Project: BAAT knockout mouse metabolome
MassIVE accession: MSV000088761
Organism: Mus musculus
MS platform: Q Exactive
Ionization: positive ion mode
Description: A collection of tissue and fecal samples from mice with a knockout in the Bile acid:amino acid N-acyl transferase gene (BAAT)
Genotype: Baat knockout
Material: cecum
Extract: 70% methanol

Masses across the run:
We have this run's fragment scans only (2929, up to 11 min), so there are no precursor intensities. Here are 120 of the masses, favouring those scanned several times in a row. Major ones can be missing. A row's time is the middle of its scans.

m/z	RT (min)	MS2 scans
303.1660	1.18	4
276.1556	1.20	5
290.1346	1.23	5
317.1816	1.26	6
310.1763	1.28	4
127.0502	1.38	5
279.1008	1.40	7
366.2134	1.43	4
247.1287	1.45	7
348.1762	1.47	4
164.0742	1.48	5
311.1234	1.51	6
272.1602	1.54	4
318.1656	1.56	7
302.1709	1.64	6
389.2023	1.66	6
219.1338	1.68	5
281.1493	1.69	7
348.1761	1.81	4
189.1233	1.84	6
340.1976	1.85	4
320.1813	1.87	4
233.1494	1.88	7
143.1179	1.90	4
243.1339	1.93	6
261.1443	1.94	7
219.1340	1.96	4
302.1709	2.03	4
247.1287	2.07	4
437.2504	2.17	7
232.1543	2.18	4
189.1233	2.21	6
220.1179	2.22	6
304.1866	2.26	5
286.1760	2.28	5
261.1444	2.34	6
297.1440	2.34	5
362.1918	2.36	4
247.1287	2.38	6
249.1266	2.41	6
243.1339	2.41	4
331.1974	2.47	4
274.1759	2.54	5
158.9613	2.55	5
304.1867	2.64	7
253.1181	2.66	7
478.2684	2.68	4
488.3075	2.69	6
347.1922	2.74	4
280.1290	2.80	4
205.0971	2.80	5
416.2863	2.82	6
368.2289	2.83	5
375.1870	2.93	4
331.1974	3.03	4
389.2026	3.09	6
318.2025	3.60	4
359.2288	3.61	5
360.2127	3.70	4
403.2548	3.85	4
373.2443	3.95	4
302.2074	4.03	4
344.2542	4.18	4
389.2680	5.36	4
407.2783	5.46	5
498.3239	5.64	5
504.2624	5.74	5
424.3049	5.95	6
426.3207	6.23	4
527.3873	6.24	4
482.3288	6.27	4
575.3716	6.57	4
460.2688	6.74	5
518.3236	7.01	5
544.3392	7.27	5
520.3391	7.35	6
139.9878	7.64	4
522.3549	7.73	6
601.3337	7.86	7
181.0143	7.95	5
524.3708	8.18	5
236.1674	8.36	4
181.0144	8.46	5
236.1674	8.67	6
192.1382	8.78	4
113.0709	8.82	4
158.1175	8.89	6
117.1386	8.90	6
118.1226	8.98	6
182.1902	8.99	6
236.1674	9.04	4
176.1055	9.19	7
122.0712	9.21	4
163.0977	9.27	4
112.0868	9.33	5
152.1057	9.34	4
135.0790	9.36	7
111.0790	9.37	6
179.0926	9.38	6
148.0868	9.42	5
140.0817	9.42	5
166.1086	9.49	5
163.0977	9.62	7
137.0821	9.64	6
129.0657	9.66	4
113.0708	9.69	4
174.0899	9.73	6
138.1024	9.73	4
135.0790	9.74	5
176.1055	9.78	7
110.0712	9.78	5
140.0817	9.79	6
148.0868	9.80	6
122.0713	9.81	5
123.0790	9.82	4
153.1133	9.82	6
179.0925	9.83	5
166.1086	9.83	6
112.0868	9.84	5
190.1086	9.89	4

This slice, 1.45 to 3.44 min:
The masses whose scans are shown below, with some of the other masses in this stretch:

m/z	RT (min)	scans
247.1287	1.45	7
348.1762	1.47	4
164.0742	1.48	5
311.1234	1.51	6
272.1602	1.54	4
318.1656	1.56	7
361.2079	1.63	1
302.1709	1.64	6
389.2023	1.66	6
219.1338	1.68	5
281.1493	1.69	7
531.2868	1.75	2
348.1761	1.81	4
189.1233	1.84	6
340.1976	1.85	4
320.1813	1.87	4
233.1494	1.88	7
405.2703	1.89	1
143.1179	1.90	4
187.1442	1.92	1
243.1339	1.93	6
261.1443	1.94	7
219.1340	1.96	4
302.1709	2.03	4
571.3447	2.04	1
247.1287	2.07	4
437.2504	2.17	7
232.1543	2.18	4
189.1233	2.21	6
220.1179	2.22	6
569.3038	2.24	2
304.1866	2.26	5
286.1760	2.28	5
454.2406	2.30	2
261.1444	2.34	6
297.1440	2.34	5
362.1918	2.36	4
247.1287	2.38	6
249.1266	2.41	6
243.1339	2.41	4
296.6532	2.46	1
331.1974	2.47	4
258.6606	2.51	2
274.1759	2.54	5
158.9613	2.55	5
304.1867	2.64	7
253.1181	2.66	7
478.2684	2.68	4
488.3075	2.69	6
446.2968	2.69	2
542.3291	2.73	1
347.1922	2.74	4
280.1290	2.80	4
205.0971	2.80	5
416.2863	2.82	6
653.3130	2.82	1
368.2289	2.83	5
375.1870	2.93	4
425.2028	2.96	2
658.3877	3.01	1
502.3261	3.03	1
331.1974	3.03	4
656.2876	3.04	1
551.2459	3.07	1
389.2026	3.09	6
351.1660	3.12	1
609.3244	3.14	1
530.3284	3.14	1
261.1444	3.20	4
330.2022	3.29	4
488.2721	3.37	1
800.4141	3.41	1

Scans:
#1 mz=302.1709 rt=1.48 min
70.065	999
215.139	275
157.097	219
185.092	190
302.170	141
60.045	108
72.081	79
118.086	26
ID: [M+H]+ of C13H23N3O5; probably Ser-Pro-Val, CC(C)C(NC(=O)C1CCCN1C(=O)C(N)CO)C(=O)O or a near isomer. Likely class: Carboxylic acids and derivatives.

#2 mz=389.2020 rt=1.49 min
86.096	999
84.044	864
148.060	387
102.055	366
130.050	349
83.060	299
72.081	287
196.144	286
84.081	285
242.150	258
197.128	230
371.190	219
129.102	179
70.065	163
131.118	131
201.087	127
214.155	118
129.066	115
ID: Tentatively Gln-Leu-Glu, CC(C)CC(NC(=O)C(N)CCC(N)=O)C(=O)NC(CCC(=O)O)C(=O)O or a related isomer (C16H28N4O7, [M+H]+).
Candidates for C16H28N4O7 [M+H]+, with the chance of each: Gln-Leu-Glu, CC(C)CC(NC(=O)C(N)CCC(N)=O)C(=O)NC(CCC(=O)O)C(=O)O (41%); Gln-Ile-Glu, CCC(C)C(NC(=O)C(N)CCC(N)=O)C(=O)NC(CCC(=O)O)C(=O)O (4%); something else (55%)

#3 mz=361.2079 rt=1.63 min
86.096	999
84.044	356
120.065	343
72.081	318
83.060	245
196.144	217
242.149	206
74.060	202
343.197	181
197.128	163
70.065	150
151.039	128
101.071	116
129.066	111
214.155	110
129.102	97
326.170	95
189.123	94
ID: Likely formula C15H28N4O6 ([M+H]+, ion C15H29N4O6+).

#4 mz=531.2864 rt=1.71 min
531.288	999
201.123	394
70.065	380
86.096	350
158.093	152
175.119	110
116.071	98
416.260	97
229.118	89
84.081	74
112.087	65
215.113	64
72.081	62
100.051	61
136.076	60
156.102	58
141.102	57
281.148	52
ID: Best ion formula, uncertain: C21H39N8O8+.

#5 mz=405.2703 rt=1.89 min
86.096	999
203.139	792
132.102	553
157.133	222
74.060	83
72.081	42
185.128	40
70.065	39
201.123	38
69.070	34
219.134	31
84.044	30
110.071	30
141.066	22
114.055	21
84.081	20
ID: The ion is C18H37N4O6+.

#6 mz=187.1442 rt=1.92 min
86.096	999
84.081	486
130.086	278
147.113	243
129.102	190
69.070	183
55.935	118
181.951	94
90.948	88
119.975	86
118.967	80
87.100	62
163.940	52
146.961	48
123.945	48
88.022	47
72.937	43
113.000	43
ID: The ion is C9H19N2O2+. May be an in-source fragment.

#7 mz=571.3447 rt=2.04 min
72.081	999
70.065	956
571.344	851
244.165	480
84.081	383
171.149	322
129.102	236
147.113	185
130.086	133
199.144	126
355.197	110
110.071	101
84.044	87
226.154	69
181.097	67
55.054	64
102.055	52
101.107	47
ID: Likely formula C26H46N6O8 ([M+H]+, ion C26H47N6O8+).
Candidates for C26H46N6O8 [M+H]+, with the chance of each: CC(C)C(N)C(=O)NC(C(=O)NC(CCC(=O)O)C(=O)N1CCCC1C(=O)NC(CCCCN)C(=O)O)C(C)C (in silico) (20%); something else (80%)

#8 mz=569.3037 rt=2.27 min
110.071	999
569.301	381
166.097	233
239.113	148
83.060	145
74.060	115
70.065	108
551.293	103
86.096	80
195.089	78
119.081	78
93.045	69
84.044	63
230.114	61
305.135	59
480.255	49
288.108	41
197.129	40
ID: Likely formula C24H40N8O8 ([M+H]+, ion C24H41N8O8+).
Candidates for C24H40N8O8 [M+H]+, with the chance of each: CC(C)CC(NC(=O)C(CCC(N)=O)NC(=O)C(NC(=O)C(N)Cc1cnc[nH]1)C(C)O)C(=O)NC(C)C(=O)O (in silico) (7%); CCC(C)C(NC(=O)C(CCC(N)=O)NC(=O)C(NC(=O)C(N)Cc1cnc[nH]1)C(C)O)C(=O)NC(C)C(=O)O (in silico) (4%); something else (89%)

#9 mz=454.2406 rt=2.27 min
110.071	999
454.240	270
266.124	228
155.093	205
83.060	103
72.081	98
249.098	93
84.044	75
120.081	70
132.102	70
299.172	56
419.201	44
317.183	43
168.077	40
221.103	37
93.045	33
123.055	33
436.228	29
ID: Likely formula C19H31N7O6 ([M+H]+, ion C19H32N7O6+).

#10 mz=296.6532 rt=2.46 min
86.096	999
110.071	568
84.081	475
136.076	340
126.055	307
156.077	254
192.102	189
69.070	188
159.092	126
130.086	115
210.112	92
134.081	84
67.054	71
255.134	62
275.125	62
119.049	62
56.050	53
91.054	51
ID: Fragments with one fitting formula: 86.096 C5H12N+, 84.081 C5H10N+, 69.070 C5H9+, 67.054 C5H7+, 56.050 C3H6N+. No formula scored well. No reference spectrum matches.

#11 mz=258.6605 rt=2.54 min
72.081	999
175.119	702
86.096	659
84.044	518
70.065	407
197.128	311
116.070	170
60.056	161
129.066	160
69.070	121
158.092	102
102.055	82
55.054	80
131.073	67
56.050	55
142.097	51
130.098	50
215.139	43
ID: Fragments with one fitting formula: 56.050 C3H6N+, 55.054 C4H7+. No formula scored well. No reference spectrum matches.

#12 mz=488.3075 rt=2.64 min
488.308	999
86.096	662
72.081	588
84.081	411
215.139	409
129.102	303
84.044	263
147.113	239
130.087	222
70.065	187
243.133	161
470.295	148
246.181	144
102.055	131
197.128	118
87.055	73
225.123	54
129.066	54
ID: Likely formula C22H41N5O7 ([M+H]+, ion C22H42N5O7+).
Candidates for C22H41N5O7 [M+H]+, with the chance of each: CC(C)CC(NC(=O)C(N)CCC(=O)O)C(=O)NC(C(=O)NC(CCCCN)C(=O)O)C(C)C (in silico) (15%); CCC(C)C(NC(=O)C(N)CCC(=O)O)C(=O)NC(C(=O)NC(CCCCN)C(=O)O)C(C)C (in silico) (5%); something else (80%)

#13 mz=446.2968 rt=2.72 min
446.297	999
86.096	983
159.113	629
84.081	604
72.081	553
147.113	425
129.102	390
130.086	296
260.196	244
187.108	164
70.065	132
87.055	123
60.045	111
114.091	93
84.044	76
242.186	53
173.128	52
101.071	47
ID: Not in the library, but it fragments like leucylvalyllysine (CC(C)CC(N)C(=O)NC(C(=O)NC(CCCCN)C(=O)O)C(C)C) offset by +87.0320 = +C3H5NO2. Formula C20H39N5O6, [M+H]+. The link is tentative.

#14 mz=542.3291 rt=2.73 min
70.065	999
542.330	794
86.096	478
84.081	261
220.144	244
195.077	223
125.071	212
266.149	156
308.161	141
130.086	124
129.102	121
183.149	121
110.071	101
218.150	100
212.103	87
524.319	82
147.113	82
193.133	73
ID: Likely formula C24H43N7O7 ([M+H]+, ion C24H44N7O7+).
Candidates for C24H43N7O7 [M+H]+, with the chance of each: CC(C)CC(NC(=O)C1CCCN1C(=O)C(N)CC(N)=O)C(=O)NC(C)C(=O)NC(CCCCN)C(=O)O (in silico) (15%); something else (85%)

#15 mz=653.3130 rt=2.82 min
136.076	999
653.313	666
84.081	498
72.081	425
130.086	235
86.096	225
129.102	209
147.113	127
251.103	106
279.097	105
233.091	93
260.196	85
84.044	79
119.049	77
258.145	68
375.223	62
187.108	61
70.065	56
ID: Likely formula C29H44N6O11 ([M+H]+, ion C29H45N6O11+).
Candidates for C29H44N6O11 [M+H]+, with the chance of each: CC(C)C(NC(=O)C(CC(=O)O)NC(=O)C(N)Cc1ccc(O)cc1)C(=O)NC(CCC(=O)O)C(=O)NC(CCCCN)C(=O)O (in silico) (13%); something else (87%)

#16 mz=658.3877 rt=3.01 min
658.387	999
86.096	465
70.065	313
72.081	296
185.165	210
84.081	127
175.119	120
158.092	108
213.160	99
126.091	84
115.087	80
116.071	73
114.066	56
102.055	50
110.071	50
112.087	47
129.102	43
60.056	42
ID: The ion is C28H52N9O9+.

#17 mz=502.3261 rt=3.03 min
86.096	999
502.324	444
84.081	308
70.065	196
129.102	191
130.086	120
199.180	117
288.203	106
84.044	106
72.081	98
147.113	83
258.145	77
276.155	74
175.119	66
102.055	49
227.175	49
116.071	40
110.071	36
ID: Fragments with one fitting formula: 130.086 C6H12NO2+, 129.102 C6H13N2O+, 86.096 C5H12N+, 84.081 C5H10N+, 70.065 C4H8N+. Ranked ion formulas (unconfirmed): C28H44N3O5+, score 0.09. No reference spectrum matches.

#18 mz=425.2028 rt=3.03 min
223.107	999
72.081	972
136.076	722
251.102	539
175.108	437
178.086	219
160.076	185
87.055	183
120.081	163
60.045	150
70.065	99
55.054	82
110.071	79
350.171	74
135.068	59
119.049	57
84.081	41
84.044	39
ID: Likely formula C19H28N4O7 ([M+H]+, ion C19H29N4O7+). Likely class: Polypeptides.
Candidates for C19H28N4O7 [M+H]+, with the chance of each: CC(C)C(NC(=O)C(Cc1ccc(O)cc1)NC(=O)C(N)CO)C(=O)NCC(=O)O (in silico) (20%); something else (80%)

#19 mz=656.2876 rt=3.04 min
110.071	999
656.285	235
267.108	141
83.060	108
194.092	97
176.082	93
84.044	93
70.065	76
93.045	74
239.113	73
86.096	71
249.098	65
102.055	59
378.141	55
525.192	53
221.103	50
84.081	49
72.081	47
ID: Likely formula C27H41N7O12 ([M+H]+, ion C27H42N7O12+).
Candidates for C27H41N7O12 [M+H]+, with the chance of each: CC(C)CC(NC(=O)C(CCC(=O)O)NC(=O)C(CCC(=O)O)NC(=O)C(CCC(=O)O)NC(=O)C(N)Cc1cnc[nH]1)C(=O)O (in silico) (5%); CCC(C)C(NC(=O)C(CCC(=O)O)NC(=O)C(CCC(=O)O)NC(=O)C(CCC(=O)O)NC(=O)C(N)Cc1cnc[nH]1)C(=O)O (in silico) (5%); something else (90%)

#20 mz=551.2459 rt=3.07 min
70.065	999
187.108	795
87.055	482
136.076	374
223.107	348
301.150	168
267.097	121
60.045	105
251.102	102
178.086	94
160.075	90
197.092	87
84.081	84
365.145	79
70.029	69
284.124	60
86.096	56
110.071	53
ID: Likely formula C24H34N6O9 ([M+H]+, ion C24H35N6O9+). Likely class: Polypeptides.
Candidates for C24H34N6O9 [M+H]+, with the chance of each: CC(NC(=O)C1CCCN1C(=O)C(CC(N)=O)NC(=O)C(Cc1ccc(O)cc1)NC(=O)C(N)CO)C(=O)O (in silico) (21%); something else (79%)

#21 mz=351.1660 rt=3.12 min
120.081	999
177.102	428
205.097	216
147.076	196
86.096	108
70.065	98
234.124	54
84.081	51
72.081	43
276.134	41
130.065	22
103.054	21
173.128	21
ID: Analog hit: PheGlyGlyPhe | NC(Cc1ccccc1)C(=O)NCC(=O)NCC(=O)NC(Cc1ccccc1)C(=O)O | [M+H]+ | delta -76.0313 | -C6H4. Formula C16H22N4O5, [M+H]+. Treat the relationship as a lead only.

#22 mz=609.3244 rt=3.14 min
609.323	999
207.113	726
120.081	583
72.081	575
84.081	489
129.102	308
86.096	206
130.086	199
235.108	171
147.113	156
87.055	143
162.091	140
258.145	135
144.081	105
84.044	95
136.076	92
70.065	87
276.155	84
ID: Likely formula C28H44N6O9 ([M+H]+, ion C28H45N6O9+). Likely class: Polypeptides.
Candidates for C28H44N6O9 [M+H]+, with the chance of each: CC(C)C(NC(=O)C(Cc1ccccc1)NC(=O)C(N)CO)C(=O)NC(CCC(=O)O)C(=O)NC(CCCCN)C(=O)O (in silico) (20%); something else (80%)

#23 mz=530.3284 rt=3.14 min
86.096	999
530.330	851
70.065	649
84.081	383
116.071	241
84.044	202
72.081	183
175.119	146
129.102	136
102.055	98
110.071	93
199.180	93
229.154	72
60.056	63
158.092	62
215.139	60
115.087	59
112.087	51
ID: The ion is C23H44N7O7+.

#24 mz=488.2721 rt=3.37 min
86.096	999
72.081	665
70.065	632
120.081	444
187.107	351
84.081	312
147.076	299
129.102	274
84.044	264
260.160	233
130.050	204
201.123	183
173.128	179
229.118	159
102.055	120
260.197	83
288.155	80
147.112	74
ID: Best ion formula, uncertain: C21H38N5O8+.

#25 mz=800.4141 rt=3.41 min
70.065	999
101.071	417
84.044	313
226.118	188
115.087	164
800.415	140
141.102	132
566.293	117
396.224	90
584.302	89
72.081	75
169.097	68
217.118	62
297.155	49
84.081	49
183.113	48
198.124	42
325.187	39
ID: Best ion formula, uncertain: C34H58N9O13+.

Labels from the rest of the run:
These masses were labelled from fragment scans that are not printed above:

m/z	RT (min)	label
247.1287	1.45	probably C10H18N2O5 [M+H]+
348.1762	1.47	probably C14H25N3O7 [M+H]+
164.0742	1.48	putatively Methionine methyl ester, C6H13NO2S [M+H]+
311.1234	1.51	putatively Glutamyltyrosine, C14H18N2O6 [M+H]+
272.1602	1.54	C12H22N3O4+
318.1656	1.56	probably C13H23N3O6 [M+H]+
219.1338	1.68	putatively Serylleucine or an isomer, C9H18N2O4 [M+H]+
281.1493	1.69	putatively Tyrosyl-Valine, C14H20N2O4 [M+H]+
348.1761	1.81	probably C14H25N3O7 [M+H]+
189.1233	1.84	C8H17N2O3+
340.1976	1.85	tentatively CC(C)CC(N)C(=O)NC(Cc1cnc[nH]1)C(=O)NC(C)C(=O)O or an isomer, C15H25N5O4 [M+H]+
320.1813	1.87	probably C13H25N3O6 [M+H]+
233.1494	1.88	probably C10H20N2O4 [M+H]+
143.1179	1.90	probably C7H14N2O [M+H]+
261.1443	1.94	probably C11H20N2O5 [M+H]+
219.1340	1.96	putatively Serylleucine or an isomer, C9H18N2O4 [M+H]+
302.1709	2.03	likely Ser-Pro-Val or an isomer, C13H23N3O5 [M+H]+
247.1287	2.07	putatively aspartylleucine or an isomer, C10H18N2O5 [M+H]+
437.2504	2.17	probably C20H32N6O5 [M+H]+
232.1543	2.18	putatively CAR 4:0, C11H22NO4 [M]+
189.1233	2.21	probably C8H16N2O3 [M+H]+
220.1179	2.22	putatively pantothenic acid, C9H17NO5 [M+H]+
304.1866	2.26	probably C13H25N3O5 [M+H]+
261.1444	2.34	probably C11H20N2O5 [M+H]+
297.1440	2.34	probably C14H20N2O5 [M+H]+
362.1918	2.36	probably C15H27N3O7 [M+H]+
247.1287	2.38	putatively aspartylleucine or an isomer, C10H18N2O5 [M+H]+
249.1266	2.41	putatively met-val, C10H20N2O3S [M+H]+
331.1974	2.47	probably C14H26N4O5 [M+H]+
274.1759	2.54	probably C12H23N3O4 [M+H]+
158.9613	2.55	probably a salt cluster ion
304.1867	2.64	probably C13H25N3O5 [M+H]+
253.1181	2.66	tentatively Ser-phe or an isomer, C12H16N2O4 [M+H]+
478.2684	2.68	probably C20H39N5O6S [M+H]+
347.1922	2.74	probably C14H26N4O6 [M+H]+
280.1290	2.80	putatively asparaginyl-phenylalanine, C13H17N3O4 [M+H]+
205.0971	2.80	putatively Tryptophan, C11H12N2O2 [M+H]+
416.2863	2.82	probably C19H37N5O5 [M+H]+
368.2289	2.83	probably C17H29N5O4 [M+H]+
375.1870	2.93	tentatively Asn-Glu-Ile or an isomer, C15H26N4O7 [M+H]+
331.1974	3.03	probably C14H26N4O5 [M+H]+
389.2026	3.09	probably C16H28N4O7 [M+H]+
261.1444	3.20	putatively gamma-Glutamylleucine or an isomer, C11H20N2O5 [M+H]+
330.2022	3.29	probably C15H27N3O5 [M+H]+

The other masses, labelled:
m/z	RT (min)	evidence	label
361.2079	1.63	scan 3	probably C15H28N4O6 [M+H]+
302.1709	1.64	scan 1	likely Ser-Pro-Val or an isomer, C13H23N3O5 [M+H]+
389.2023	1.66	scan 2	tentatively Gln-Leu-Glu or an isomer, C16H28N4O7 [M+H]+
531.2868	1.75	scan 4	tentatively C21H39N8O8+
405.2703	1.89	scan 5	C18H37N4O6+
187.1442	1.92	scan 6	C9H19N2O2+
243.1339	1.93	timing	probably [M+H-H2O]+ of the molecule that gives 261.1443 (C11H20N2O5)
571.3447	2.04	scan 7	probably C26H46N6O8 [M+H]+
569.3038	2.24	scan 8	probably C24H40N8O8 [M+H]+
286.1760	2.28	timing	probably [M+H-H2O]+ of the molecule that gives 304.1866 (C13H25N3O5)
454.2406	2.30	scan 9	probably C19H31N7O6 [M+H]+
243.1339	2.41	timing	probably [M+H-H2O]+ of the molecule that gives 261.1444 (C11H20N2O5)
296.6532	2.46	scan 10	unknown
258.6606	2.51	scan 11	unknown
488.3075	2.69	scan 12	probably C22H41N5O7 [M+H]+
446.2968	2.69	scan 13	probably C20H39N5O6 [M+H]+
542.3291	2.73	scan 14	probably C24H43N7O7 [M+H]+
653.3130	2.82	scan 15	probably C29H44N6O11 [M+H]+
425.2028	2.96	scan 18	probably C19H28N4O7 [M+H]+
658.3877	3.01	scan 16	C28H52N9O9+
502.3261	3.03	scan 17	unknown
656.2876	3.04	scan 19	probably C27H41N7O12 [M+H]+
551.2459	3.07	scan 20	probably C24H34N6O9 [M+H]+
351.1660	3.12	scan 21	probably C16H22N4O5 [M+H]+
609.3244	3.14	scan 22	probably C28H44N6O9 [M+H]+
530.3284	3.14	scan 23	C23H44N7O7+
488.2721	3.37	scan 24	tentatively C21H38N5O8+
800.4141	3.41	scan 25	tentatively C34H58N9O13+

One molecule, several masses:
- At 1.94 min, 2 masses probably come from one molecule, C11H20N2O5: 261.1443 [M+H]+ and 243.1339 [M+H-H2O]+.
- At 2.26 min, 2 masses probably come from one molecule, C13H25N3O5: 304.1866 [M+H]+ and 286.1760 [M+H-H2O]+.
- At 2.34 min, 2 masses probably come from one molecule, C11H20N2O5: 261.1444 [M+H]+ and 243.1339 [M+H-H2O]+.